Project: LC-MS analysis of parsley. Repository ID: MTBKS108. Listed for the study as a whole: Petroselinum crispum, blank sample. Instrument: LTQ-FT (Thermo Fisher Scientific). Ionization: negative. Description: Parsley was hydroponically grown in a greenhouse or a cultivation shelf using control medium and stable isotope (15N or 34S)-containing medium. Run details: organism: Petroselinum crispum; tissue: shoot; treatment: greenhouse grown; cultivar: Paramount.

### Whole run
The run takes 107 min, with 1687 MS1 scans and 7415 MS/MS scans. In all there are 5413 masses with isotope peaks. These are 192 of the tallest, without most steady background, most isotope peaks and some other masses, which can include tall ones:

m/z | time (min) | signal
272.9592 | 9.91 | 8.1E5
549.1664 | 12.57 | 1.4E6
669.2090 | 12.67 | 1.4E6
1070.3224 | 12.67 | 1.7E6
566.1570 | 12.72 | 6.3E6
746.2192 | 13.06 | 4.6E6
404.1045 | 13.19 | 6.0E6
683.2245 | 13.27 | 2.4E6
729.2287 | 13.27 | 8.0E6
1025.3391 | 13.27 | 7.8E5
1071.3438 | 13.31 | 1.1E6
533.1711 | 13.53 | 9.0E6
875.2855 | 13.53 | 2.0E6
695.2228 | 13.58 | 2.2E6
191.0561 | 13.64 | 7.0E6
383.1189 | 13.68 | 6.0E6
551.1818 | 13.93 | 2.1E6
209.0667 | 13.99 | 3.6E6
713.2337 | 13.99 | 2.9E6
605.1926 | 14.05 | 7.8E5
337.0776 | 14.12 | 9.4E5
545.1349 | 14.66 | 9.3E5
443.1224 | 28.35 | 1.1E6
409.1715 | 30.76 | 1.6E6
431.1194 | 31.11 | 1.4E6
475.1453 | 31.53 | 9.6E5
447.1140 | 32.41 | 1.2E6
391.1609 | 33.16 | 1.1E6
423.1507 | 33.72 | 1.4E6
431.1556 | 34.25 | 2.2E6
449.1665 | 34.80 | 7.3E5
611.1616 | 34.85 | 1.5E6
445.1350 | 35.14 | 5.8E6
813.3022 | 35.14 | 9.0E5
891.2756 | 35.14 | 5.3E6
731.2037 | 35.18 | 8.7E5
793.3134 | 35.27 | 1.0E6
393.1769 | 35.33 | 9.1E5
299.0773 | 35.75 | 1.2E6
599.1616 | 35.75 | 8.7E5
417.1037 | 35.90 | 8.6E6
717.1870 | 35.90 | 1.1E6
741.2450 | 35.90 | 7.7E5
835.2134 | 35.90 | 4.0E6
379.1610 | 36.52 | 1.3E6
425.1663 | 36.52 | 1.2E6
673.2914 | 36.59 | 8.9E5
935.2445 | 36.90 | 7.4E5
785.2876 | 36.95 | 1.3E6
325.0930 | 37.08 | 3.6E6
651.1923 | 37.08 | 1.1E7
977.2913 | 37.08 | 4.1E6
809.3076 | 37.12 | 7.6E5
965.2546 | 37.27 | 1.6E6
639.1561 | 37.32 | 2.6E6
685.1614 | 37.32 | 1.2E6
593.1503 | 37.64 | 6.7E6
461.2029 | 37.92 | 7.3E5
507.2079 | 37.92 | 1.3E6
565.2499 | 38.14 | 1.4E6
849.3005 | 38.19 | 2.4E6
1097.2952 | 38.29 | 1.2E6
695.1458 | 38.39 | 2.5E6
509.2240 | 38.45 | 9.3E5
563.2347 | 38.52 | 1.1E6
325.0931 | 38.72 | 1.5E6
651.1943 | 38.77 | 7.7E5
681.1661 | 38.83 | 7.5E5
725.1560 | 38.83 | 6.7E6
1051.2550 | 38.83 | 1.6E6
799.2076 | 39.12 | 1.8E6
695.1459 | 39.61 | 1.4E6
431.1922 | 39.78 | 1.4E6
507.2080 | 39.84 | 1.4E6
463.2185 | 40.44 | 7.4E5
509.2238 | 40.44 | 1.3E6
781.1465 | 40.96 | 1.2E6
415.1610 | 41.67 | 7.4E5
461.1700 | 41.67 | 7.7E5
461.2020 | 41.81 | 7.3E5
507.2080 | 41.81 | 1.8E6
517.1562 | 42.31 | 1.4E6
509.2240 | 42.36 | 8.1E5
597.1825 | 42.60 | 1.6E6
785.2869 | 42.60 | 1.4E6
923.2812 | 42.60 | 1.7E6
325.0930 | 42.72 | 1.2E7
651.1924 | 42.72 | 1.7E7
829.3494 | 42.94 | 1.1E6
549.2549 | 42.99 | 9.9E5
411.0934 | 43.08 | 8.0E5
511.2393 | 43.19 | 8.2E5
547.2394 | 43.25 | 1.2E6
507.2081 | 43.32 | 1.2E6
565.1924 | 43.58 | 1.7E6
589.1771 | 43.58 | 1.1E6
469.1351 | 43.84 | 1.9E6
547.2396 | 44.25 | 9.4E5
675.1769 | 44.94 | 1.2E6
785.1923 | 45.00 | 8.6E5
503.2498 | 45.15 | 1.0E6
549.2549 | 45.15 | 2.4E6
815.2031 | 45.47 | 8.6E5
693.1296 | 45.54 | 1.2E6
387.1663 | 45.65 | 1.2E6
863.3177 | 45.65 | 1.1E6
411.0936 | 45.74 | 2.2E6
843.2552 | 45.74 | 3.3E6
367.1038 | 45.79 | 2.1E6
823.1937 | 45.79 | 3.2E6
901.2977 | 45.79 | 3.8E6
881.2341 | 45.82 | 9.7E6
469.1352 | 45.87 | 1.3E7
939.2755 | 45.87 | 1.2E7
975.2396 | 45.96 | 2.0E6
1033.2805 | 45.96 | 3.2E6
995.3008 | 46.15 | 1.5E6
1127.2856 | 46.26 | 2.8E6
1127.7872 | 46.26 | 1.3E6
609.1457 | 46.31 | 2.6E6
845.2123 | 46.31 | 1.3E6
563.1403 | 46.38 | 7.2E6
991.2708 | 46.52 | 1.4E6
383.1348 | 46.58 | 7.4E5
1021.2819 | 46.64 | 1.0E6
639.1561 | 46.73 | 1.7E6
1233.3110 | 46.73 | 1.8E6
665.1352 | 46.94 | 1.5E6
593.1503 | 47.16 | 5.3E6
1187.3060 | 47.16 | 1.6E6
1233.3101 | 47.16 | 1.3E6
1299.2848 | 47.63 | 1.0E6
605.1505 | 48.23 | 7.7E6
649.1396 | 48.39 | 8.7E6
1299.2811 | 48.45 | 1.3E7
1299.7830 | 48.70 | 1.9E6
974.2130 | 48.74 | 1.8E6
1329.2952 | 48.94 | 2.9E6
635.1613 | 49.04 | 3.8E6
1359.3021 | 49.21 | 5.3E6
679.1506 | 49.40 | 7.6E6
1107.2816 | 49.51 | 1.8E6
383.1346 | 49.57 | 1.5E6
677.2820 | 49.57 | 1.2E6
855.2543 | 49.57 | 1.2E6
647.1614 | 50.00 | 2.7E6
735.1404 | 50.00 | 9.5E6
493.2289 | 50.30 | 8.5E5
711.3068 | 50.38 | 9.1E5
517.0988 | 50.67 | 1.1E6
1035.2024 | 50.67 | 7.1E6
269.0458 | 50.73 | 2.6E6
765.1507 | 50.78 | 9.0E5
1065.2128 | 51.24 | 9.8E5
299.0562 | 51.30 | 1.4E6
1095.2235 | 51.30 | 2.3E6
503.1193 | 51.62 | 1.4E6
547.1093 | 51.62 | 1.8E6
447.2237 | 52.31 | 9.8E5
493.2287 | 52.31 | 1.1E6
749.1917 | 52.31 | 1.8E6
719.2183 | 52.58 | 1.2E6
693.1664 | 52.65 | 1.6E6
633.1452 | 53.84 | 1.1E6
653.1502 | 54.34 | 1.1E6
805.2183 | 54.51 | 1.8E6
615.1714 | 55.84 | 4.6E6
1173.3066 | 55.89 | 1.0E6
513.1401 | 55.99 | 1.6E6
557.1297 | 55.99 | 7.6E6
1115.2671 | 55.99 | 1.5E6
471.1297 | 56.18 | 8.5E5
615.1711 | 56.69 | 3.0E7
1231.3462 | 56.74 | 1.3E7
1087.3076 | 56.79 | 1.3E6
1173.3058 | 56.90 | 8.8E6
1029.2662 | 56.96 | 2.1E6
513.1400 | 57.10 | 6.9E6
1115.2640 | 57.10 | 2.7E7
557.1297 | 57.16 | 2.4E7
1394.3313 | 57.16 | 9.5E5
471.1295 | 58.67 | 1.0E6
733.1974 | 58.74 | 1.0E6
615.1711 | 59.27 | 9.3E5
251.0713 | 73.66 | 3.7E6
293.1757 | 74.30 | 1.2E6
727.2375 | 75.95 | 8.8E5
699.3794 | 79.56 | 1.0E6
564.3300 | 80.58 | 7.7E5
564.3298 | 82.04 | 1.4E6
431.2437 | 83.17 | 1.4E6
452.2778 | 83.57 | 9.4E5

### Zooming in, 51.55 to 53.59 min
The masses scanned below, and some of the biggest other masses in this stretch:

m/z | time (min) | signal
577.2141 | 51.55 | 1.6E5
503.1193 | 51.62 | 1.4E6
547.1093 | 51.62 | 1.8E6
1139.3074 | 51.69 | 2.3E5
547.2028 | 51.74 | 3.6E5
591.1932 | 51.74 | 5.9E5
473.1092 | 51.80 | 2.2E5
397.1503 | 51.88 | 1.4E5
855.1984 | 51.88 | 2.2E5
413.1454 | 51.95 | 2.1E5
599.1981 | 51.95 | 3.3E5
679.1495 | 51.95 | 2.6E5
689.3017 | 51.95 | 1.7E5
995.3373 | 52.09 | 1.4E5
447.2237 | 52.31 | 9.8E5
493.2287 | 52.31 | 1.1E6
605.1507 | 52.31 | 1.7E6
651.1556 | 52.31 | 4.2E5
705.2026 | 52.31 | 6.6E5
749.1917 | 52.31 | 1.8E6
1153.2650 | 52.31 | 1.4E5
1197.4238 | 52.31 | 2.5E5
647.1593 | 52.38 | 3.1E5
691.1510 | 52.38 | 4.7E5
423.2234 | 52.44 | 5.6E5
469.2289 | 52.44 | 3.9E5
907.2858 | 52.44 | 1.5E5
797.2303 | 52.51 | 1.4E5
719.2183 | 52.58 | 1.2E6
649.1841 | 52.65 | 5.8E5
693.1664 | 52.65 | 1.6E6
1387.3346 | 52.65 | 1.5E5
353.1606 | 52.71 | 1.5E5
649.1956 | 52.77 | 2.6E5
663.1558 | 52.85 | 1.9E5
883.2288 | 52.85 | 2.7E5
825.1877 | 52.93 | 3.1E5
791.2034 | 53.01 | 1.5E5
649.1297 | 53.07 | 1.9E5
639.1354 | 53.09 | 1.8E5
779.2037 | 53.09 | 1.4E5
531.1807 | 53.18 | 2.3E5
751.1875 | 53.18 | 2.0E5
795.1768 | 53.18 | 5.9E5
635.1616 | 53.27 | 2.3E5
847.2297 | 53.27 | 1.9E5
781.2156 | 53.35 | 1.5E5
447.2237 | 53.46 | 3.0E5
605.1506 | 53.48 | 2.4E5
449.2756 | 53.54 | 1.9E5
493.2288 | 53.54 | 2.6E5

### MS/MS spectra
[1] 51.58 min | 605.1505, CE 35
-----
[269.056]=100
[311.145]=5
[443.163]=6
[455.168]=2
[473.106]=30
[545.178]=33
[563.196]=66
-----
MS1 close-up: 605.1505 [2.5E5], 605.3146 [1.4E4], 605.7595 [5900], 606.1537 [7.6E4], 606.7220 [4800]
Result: The ion is C28H29O15-. A better scan would help confirm this. Much of the strong signal is not assigned to this ion.

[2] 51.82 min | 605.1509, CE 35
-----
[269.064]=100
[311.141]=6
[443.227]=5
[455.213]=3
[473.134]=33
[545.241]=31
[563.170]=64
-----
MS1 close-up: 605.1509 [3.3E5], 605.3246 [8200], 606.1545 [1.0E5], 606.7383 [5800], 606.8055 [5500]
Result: Best ion formula, uncertain: C28H29O15-. A better scan would help confirm this.

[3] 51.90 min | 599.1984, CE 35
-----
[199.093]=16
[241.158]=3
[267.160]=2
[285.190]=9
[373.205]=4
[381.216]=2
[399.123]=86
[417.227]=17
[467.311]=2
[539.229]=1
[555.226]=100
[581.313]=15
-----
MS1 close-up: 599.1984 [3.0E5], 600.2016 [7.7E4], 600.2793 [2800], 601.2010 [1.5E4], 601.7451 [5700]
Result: Best ion formula, uncertain: C27H35O15-. A better scan would help confirm this. Much of the strong signal is not assigned to this ion.

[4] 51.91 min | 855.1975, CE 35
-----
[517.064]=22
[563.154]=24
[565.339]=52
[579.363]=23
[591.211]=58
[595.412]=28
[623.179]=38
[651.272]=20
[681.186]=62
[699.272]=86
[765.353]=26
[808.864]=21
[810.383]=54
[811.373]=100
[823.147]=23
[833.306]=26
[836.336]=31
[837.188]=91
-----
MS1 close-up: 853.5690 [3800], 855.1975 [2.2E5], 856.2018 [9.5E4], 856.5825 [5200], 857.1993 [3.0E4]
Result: Best ion formula, uncertain: C40H39O21-. Much of the strong signal is not assigned to this ion.

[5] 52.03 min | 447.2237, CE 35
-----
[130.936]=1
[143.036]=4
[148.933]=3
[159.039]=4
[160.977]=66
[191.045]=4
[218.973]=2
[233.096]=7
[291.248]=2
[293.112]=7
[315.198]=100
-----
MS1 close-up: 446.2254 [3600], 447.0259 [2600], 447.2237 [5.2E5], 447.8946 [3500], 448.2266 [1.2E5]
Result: Best ion formula, uncertain: C21H35O10-. This ion alone may not settle the call.
Assigned peaks:
  315.198 = C20H27O3-

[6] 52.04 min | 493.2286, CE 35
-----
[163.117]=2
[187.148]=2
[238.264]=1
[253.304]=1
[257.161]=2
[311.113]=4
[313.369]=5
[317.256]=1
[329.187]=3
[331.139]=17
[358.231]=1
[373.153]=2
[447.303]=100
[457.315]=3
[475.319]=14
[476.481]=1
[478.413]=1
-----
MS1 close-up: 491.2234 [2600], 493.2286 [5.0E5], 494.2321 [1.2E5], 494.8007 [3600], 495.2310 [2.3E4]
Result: Best ion formula, uncertain: C22H37O12-. A better scan would help confirm this. Much of the strong signal is not assigned to this ion.

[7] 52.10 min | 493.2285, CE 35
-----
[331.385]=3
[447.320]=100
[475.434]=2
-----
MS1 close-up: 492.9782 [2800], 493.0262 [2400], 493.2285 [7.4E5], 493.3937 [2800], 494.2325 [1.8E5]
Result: Best ion formula, uncertain: C22H37O12-. A better scan would help confirm this. Much of the strong signal is not assigned to this ion.

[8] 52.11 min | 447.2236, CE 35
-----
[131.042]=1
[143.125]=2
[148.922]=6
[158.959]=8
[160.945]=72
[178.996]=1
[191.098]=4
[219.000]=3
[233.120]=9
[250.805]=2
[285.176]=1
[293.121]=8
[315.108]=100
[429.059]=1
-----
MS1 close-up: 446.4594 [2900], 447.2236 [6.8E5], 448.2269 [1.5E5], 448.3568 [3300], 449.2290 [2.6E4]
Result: Best ion formula, uncertain: C21H35O10-. A better scan would help confirm this.
Possible structures for C21H36O10 [M-H]- (probability):
  0.10 CC1(C)C2CCC1(C)C(OC1OC(COC3OCC(O)(CO)C3O)C(O)C(O)C1O)C2
  0.05 CC1(C)C2CCC(COC3OC(COC4OCC(O)(CO)C4O)C(O)C(O)C3O)C1C2
  0.04 Linalyl beta-vicianoside, C=CC(C)(CCC=C(C)C)OC1OC(COC2OCC(O)C(O)C2O)C(O)C(O)C1O
  0.81 something else
Assigned peaks:
  315.108 = C14H19O8- loss of C7H16O2

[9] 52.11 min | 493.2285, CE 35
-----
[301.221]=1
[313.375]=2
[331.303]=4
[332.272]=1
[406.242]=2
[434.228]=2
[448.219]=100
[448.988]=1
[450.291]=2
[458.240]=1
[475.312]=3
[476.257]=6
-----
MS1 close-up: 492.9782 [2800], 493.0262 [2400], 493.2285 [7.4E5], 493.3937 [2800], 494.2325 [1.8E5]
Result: Best ion formula, uncertain: C22H37O12-. A better scan would help confirm this. Much of the strong signal is not assigned to this ion.

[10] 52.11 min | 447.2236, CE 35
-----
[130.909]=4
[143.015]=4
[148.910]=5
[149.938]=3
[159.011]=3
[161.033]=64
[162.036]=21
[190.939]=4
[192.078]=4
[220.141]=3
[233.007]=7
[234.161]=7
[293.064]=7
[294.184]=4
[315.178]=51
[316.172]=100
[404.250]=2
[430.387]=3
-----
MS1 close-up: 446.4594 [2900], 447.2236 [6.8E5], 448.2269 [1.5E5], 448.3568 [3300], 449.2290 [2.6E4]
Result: Best ion formula, uncertain: C21H35O10-. This ion alone may not settle the call. Much of the strong signal is not assigned to this ion.

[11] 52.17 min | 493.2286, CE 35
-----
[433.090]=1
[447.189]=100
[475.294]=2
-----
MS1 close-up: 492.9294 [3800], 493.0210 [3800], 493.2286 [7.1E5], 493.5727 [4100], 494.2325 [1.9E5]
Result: Best ion formula, uncertain: C22H37O12-. This ion alone may not settle the call.

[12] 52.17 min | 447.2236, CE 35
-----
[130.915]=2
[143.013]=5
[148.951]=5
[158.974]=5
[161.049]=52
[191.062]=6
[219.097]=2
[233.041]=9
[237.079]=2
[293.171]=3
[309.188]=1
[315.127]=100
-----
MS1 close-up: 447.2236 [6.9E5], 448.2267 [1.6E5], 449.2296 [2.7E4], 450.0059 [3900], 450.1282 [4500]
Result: Best ion formula, uncertain: C21H35O10-. A better scan would help confirm this.

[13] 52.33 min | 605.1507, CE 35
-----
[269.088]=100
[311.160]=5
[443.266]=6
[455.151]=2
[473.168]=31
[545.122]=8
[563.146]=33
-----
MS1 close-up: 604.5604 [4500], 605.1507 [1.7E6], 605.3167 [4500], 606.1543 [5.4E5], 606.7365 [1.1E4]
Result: Best ion formula, uncertain: C28H29O15-. A better scan would help confirm this.
Assigned peaks:
  269.088 = C9H17O9-

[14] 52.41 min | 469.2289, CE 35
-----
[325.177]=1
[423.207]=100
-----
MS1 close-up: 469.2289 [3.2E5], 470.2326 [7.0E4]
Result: The ion is C20H37O12-. This ion alone may not settle the call. Much of the strong signal is not assigned to this ion.

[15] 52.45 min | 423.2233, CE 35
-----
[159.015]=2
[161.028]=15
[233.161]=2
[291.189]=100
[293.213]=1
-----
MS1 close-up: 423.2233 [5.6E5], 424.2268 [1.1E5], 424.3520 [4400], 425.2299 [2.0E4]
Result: The ion is C19H35O10-. A better scan would help confirm this. Much of the strong signal is not assigned to this ion.

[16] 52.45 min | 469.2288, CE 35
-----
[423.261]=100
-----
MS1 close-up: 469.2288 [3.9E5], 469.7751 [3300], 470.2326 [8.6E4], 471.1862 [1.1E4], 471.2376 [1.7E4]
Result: The ion is C20H37O12-. This ion alone may not settle the call. Much of the strong signal is not assigned to this ion.

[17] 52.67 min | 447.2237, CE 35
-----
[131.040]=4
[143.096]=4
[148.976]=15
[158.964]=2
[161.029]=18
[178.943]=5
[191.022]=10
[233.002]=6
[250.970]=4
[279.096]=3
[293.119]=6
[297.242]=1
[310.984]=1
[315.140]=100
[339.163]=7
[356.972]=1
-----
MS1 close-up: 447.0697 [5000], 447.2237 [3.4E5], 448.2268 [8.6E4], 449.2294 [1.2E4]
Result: Best ion formula, uncertain: C21H35O10-. A better scan would help confirm this. Much of the strong signal is not assigned to this ion.

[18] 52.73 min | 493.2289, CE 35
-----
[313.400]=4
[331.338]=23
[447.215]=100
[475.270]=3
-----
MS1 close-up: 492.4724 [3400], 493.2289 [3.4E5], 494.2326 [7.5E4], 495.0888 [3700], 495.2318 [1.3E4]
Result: Best ion formula, uncertain: C22H37O12-. A better scan would help confirm this. Much of the strong signal is not assigned to this ion.

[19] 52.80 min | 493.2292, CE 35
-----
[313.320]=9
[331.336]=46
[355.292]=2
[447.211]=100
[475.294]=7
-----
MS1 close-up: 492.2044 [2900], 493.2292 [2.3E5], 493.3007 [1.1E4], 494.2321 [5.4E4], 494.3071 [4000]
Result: Best ion formula, uncertain: C22H37O12-. A better scan would help confirm this. Much of the strong signal is not assigned to this ion.

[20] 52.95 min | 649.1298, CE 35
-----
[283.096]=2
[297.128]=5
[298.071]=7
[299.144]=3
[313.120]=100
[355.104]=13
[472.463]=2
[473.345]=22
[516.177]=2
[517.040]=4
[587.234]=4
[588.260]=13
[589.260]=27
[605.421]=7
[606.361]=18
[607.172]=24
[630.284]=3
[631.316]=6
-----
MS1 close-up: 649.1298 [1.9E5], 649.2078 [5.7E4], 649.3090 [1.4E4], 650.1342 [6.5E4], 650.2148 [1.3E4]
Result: Ranked ion formulas (unconfirmed): C31H25N2O14- 0.17.

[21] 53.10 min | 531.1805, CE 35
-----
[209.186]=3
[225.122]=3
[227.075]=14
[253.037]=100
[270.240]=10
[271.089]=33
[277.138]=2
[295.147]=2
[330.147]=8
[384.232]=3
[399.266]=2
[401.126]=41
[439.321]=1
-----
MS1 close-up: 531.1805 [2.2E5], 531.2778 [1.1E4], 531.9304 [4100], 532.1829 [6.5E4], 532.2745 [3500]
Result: Ranked ion formulas (unconfirmed): C26H31N2O8S- 0.27.

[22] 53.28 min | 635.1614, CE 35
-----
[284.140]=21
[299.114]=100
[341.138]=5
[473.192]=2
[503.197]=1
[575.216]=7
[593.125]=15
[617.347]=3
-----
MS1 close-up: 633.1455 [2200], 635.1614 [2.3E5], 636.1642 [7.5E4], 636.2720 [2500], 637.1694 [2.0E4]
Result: Best ion formula, uncertain: C29H31O16-. A better scan would help confirm this.
Assigned peaks:
  299.114 = C14H19O7-

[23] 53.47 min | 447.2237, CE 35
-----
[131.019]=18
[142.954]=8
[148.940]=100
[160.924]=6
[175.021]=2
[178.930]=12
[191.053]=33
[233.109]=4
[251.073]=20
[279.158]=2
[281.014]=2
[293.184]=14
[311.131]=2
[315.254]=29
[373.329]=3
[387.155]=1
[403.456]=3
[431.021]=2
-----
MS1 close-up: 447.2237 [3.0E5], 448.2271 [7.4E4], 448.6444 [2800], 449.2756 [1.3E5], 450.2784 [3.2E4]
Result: Best ion formula, uncertain: C21H35O10-. A better scan would help confirm this. Much of the strong signal is not assigned to this ion.

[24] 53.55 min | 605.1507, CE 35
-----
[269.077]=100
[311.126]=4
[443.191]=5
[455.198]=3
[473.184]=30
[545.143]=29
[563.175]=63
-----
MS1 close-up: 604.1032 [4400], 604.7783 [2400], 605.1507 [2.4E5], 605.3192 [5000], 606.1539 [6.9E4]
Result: Best ion formula, uncertain: C28H29O15-. A better scan would help confirm this. Much of the strong signal is not assigned to this ion.

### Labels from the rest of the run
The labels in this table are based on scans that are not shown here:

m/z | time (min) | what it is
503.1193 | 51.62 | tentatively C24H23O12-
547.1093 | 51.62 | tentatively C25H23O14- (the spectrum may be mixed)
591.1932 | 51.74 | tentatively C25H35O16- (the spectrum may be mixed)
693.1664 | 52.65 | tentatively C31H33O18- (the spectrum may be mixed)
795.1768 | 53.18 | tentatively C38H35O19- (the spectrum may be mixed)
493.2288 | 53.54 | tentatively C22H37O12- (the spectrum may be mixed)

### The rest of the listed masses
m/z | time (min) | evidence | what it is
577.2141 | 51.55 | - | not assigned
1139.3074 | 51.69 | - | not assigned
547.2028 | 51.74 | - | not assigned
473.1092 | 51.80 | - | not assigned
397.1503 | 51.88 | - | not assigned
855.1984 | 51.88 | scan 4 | tentatively C40H39O21- (the spectrum may be mixed)
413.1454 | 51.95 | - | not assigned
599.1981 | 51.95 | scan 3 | tentatively C27H35O15- (the spectrum may be mixed)
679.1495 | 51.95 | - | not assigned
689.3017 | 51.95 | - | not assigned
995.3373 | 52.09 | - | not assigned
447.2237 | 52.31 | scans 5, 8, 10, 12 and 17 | tentatively C21H35O10-
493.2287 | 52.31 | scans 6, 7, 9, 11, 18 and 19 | tentatively C22H37O12- (the spectrum may be mixed)
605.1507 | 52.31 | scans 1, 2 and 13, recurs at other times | probably C28H29O15- (the spectrum may be mixed) (perhaps background, or a peak's tail)
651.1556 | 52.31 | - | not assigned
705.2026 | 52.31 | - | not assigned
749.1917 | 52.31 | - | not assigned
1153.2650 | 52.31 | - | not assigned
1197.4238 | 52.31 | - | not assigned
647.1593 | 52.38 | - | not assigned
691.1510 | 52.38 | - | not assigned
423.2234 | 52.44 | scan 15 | probably C19H35O10- (the spectrum may be mixed)
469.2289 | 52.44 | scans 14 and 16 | probably C20H37O12- (the spectrum may be mixed)
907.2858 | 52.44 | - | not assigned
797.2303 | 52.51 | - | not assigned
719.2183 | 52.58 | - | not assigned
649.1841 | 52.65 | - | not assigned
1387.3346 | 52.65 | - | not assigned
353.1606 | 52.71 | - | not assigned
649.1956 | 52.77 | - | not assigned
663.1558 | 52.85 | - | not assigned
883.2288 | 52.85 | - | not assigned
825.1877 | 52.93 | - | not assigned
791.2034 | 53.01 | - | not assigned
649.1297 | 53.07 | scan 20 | not assigned
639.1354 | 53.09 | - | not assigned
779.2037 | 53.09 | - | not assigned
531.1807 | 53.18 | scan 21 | not assigned
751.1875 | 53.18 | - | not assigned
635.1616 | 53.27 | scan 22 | tentatively C29H31O16-
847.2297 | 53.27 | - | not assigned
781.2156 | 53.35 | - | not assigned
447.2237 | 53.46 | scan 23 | tentatively C21H35O10- (the spectrum may be mixed)
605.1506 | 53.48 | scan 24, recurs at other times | tentatively C28H29O15- (the spectrum may be mixed) (perhaps background, or a peak's tail)
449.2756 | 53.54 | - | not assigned